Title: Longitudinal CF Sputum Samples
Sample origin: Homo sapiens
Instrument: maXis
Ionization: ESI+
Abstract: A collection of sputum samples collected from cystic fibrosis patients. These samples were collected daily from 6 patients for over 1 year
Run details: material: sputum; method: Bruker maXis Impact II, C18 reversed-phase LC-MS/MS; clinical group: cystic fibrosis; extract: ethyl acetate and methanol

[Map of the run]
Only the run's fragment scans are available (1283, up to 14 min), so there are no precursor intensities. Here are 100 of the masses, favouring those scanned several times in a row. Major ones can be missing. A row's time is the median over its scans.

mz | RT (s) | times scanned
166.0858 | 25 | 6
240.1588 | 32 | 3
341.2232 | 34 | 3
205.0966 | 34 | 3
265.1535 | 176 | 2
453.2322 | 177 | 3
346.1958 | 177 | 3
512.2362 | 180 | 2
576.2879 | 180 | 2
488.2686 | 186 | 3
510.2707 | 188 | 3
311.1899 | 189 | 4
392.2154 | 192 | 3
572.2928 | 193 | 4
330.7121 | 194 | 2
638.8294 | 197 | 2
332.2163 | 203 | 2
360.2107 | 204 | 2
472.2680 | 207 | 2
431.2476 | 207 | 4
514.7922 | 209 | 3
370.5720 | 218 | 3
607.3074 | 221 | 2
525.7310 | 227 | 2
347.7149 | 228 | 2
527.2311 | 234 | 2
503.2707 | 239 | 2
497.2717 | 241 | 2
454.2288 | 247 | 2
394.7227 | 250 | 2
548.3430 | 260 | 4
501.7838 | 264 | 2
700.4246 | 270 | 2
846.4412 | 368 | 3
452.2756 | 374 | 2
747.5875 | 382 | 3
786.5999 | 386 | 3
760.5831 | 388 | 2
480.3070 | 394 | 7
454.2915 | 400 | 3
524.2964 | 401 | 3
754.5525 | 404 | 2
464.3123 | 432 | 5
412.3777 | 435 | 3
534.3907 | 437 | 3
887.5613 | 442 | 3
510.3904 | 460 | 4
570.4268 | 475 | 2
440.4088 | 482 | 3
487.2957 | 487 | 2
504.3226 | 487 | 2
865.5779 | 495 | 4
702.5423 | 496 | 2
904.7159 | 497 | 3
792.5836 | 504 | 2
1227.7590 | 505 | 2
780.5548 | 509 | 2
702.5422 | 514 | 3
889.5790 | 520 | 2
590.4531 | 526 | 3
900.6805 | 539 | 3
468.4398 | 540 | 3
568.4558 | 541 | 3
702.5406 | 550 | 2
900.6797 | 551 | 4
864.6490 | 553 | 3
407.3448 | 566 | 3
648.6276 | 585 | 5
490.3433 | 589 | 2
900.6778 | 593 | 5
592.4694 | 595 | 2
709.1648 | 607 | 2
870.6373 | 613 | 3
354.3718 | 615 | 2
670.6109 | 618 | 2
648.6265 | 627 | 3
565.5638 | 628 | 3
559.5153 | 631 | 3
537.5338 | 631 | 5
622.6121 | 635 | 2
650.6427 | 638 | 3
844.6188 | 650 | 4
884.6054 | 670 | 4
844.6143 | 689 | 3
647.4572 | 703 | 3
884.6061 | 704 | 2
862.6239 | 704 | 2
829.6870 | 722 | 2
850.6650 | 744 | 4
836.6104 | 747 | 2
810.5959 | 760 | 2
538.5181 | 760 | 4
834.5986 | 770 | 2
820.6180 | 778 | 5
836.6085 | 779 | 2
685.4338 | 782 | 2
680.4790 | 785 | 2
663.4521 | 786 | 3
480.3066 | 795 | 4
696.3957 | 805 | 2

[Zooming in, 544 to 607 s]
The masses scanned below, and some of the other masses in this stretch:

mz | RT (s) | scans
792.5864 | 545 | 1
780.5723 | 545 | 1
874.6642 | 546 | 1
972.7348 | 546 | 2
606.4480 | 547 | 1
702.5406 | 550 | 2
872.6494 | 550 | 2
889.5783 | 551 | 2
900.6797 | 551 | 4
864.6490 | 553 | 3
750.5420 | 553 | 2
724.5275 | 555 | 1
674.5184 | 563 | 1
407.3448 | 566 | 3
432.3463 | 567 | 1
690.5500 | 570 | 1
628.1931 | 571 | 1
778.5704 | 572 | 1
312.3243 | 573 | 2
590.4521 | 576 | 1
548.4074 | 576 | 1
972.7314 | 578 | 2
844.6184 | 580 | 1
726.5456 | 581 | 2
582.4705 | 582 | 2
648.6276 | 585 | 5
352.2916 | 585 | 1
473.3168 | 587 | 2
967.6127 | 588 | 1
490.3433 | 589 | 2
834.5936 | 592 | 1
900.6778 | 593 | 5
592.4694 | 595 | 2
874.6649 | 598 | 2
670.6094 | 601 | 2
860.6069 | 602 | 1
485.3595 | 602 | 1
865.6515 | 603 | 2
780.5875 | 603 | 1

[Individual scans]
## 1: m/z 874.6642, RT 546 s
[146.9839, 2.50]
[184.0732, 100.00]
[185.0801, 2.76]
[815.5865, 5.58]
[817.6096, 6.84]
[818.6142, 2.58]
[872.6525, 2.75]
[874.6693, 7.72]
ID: Tentative composition C52H93NO7P+. This scan alone may not settle the call.
Annotated peaks: 817.6096 C49H86O7P+ loss of C3H7N; 874.6693 C52H93NO7P+ (precursor)

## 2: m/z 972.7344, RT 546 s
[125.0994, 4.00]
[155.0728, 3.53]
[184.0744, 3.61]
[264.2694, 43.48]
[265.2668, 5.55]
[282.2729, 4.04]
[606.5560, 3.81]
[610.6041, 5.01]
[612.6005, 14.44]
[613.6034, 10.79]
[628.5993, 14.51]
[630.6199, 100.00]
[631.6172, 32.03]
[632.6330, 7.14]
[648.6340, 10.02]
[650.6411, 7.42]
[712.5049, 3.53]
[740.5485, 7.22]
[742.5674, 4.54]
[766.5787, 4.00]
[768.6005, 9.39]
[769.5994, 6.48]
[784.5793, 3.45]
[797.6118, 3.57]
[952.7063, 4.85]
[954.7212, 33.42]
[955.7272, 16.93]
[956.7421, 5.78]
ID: Ion formula C54H102NO13+; adduct and structure open.

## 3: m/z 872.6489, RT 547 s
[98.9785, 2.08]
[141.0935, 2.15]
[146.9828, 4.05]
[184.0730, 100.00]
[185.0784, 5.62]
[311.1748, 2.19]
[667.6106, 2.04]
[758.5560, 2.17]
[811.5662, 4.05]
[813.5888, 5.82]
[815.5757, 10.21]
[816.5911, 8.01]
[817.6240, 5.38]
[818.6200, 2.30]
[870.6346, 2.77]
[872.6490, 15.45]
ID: Tentative composition C52H91NO7P+. This scan alone may not settle the call.
Annotated peaks: 816.5911 C48H83NO7P+ loss of C4H8; 872.6490 C52H91NO7P+ (precursor)

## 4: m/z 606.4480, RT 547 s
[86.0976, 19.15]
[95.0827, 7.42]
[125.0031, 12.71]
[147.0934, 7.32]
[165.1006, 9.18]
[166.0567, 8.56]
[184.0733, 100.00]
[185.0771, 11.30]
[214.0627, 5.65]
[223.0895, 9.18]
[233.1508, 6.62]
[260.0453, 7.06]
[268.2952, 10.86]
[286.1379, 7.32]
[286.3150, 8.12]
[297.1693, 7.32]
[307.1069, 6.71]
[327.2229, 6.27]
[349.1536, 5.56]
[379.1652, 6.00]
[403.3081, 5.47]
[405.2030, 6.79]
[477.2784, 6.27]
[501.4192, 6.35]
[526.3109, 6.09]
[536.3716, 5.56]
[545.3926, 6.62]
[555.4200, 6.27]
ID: Likely the lipid PC O-24:1 (C32H64NO7P, [M+H]+).
Annotated peaks: 214.0627 C9H13NO3P+; 536.3716 C27H55NO7P+ loss of C5H10

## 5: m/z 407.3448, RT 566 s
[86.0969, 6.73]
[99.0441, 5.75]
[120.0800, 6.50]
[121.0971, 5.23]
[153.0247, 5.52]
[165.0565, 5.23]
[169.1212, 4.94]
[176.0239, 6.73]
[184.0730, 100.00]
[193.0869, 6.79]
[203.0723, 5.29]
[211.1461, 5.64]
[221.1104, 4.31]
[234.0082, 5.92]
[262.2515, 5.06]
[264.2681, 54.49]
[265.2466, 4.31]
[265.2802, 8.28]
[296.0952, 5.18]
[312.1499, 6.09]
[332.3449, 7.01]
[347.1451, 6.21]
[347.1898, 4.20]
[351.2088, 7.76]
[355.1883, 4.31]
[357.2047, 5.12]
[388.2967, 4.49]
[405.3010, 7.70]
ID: Fragments with one fitting formula: 121.0971 C4H13N2O2+, 120.0800 C8H10N+, 99.0441 C5H7O2+. Formula: undetermined. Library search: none.

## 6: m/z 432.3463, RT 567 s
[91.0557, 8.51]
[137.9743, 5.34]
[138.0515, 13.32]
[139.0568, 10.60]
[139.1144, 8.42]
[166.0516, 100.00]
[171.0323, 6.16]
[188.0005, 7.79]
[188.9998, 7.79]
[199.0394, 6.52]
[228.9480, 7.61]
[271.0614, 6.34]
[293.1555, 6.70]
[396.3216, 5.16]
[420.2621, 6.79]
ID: Tentative composition C27H46NO3+. Much of the strong signal is not assigned to this ion.

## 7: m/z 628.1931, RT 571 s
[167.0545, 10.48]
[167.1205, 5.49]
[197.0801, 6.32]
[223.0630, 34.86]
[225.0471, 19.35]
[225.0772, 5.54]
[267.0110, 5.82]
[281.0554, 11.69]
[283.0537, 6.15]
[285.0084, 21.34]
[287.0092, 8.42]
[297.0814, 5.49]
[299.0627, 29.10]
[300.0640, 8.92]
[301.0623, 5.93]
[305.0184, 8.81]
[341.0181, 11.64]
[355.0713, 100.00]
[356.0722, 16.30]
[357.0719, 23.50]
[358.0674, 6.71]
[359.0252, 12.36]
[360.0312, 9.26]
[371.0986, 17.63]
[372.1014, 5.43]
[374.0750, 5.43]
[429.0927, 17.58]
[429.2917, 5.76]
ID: Reads as siloxane background ion.

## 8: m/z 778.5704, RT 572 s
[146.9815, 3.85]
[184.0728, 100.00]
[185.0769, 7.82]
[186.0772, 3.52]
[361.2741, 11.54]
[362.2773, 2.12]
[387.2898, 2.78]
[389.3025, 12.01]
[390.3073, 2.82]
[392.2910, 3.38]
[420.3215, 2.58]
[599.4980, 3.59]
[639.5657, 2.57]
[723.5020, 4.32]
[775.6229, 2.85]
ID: Likely formula C45H80NO7P ([M+H]+, ion C45H81NO7P+).
Annotated peaks: 361.2741 C23H37O3+

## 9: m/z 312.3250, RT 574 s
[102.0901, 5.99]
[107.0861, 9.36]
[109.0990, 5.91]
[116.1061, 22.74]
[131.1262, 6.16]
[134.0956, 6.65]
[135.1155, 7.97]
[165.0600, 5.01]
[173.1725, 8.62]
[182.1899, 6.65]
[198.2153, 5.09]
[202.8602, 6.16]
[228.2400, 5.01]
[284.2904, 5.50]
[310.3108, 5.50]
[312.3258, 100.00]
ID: Tentative composition C20H42NO+.

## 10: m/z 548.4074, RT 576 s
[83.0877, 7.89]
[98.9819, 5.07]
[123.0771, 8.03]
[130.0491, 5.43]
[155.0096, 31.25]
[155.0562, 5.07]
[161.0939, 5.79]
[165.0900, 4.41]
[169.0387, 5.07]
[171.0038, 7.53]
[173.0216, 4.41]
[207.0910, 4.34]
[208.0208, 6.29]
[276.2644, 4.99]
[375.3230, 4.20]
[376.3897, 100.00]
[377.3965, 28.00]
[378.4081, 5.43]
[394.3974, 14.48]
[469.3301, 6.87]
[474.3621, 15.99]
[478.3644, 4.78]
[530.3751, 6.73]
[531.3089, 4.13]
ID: Tentative composition C29H59NO6P+. This scan alone may not settle the call.

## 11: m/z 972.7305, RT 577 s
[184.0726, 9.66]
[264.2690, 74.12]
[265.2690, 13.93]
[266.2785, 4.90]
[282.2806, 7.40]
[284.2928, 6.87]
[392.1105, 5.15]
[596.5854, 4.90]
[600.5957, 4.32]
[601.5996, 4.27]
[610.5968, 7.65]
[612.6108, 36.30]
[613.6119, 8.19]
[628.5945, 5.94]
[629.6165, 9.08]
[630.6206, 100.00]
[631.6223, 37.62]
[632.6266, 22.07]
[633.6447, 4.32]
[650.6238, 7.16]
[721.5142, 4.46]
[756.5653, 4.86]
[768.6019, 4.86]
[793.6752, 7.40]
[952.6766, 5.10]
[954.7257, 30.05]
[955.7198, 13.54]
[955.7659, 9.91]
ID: Ion formula C54H102NO13+; adduct and structure open. This scan alone may not settle the call.

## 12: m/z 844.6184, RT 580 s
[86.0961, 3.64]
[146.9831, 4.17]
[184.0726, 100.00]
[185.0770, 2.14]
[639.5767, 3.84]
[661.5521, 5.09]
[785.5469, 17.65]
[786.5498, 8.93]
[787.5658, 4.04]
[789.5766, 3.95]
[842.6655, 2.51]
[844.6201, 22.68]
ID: Tentative composition C48H88NNaO7P+.
Annotated peaks: 146.9831 C4H4O4P+; 844.6201 C48H88NNaO7P+ (precursor)

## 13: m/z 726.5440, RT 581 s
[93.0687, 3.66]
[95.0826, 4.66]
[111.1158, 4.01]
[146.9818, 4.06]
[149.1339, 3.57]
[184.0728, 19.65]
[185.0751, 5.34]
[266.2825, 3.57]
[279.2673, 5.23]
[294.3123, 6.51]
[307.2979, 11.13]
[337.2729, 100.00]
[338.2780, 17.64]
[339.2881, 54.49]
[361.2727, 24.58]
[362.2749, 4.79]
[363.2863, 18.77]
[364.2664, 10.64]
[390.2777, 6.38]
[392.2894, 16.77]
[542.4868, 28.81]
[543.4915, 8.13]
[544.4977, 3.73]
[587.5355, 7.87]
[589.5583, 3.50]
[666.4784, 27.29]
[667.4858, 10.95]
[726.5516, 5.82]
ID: Likely formula C41H76NO7P ([M+H]+, ion C41H77NO7P+). Likely class: Glycerophospholipids. This scan alone may not settle the call.
Annotated peaks: 111.1158 C8H15+; 279.2673 C19H35O+; 307.2979 C21H39O+; 337.2729 C21H37O3+; 339.2881 C21H39O3+; 361.2727 C23H37O3+; 390.2777 C27H36NO+

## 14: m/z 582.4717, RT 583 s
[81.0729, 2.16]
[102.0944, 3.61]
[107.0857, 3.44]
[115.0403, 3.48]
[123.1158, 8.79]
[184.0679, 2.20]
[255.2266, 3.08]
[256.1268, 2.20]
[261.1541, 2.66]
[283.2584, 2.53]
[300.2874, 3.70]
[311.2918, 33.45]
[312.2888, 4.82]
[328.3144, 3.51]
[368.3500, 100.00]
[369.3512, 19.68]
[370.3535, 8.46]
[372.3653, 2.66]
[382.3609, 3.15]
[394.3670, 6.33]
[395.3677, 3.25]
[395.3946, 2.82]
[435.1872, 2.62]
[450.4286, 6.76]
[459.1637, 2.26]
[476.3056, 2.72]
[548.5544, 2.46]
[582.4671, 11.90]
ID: Ion formula C34H64NO6+; adduct and structure open. This scan alone may not settle the call.

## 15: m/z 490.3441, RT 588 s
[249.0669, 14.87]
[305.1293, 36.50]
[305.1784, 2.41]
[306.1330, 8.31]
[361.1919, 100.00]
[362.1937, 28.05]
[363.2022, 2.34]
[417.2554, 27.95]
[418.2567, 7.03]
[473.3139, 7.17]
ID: Tentative composition C29H49NO3P+.
Structure candidates for C29H45O3P [M+NH4]+, most likely first: CC(C)(C)c1ccc(OP(C)(=O)Oc2ccc(C(C)(C)C)cc2C(C)(C)C)c(C(C)(C)C)c1 24%; bis(2,4-ditert-butylphenyl) methyl phosphite, COP(Oc1ccc(C(C)(C)C)cc1C(C)(C)C)Oc1ccc(C(C)(C)C)cc1C(C)(C)C 7%; other 69%
Annotated peaks: 249.0669 C13H14O3P+; 305.1293 C17H22O3P+; 361.1919 C21H30O3P+; 417.2554 C25H38O3P+ loss of C4H11N

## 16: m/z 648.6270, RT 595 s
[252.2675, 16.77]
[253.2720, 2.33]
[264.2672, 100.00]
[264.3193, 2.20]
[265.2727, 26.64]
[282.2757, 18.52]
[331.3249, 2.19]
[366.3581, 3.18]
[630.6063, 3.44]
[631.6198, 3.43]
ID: Tentatively the lipid Cer 42:2;O2 (C42H81NO3, [M+H]+). This scan alone may not settle the call.
Annotated peaks: 252.2675 C17H34N+; 264.2672 C18H34N+

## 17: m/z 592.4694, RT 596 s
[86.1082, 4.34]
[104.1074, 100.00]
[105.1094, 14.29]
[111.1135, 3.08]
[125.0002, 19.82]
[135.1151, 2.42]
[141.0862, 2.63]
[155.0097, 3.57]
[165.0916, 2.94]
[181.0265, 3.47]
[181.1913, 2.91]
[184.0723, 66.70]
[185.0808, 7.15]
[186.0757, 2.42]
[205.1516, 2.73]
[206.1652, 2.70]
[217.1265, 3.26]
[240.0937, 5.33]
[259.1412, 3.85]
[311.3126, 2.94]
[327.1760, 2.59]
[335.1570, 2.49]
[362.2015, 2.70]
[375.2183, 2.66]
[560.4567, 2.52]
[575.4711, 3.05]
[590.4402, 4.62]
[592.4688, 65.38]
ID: Likely the lipid LPC O-24:1 (C32H66NO6P, [M+H]+).
Annotated peaks: 104.1074 C5H14NO+; 125.0002 C2H6O4P+; 592.4688 C32H67NO6P+ (precursor)

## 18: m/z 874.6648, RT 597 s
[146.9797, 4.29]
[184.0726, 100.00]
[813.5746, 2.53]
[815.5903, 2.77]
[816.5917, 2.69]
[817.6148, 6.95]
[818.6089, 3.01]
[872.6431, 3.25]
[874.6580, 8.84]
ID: Tentatively the lipid PC O-44:7 (C52H92NO7P, [M+H]+). This scan alone may not settle the call.

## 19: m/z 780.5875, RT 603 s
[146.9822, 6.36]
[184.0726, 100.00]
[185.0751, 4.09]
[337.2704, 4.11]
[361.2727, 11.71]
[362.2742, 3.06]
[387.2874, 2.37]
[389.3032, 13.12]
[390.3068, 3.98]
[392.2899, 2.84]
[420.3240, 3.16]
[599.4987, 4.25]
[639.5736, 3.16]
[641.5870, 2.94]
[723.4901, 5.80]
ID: Tentative composition C45H83NO7P+.
Annotated peaks: 361.2727 C23H37O3+; 389.3032 C25H41O3+

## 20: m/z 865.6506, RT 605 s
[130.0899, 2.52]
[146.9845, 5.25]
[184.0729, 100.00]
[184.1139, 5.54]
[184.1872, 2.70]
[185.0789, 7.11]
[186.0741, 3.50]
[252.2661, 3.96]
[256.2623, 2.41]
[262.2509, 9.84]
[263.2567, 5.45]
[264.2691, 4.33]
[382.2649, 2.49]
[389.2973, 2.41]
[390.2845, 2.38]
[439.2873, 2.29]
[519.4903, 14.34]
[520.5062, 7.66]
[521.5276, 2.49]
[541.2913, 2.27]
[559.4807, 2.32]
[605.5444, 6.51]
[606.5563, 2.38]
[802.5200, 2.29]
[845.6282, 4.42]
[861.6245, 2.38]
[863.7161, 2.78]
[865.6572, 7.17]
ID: Likely the lipid PC 42:5 (C50H90NO8P, [M+H]+). What was isolated is the M+1 isotope of that ion.

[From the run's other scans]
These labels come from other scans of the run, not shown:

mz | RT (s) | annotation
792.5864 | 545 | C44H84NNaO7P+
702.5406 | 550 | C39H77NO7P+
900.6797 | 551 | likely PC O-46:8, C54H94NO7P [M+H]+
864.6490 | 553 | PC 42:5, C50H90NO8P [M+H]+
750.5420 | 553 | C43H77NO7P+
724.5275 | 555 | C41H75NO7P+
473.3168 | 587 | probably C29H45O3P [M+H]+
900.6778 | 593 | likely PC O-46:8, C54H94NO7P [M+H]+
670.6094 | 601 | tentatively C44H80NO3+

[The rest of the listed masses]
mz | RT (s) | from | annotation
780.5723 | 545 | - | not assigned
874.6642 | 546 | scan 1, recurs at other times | tentatively C52H93NO7P+ (perhaps background, or a peak's tail)
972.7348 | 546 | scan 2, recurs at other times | probably C54H102NO13+ (perhaps background, or a peak's tail)
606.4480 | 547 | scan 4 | likely PC O-24:1, C32H64NO7P [M+H]+
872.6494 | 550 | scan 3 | tentatively C52H91NO7P+
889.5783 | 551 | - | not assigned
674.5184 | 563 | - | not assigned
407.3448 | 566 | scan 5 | not assigned
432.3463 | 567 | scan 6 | tentatively C27H46NO3+ (the spectrum may be mixed)
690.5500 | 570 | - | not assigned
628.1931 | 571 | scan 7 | probably a siloxane background ion
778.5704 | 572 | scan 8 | probably C45H80NO7P [M+H]+
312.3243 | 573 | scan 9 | tentatively C20H42NO+
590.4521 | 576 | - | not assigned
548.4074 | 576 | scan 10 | tentatively C29H59NO6P+
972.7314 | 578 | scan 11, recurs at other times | probably C54H102NO13+ (perhaps background, or a peak's tail)
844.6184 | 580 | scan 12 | tentatively C48H88NNaO7P+
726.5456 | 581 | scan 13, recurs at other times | probably C41H76NO7P [M+H]+ (perhaps background, or a peak's tail)
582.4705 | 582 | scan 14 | probably C34H64NO6+
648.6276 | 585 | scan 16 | tentatively Cer 42:2;O2, C42H81NO3 [M+H]+
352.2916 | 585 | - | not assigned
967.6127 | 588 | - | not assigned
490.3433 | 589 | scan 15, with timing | probably [M+NH4]+ of the molecule that gives 473.3168 (C29H45O3P)
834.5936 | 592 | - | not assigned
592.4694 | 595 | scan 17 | likely LPC O-24:1, C32H66NO6P [M+H]+
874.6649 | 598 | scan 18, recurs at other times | tentatively PC O-44:7, C52H92NO7P [M+H]+ (perhaps background, or a peak's tail)
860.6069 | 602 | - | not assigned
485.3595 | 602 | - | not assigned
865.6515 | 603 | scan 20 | perhaps an isotope peak of C50H91NO8P+
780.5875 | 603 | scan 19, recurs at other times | tentatively C45H83NO7P+ (perhaps background, or a peak's tail)

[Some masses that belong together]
- At 587 s, 2 masses probably come from one molecule, C29H45O3P: 473.3168 [M+H]+ and 490.3433 [M+NH4]+.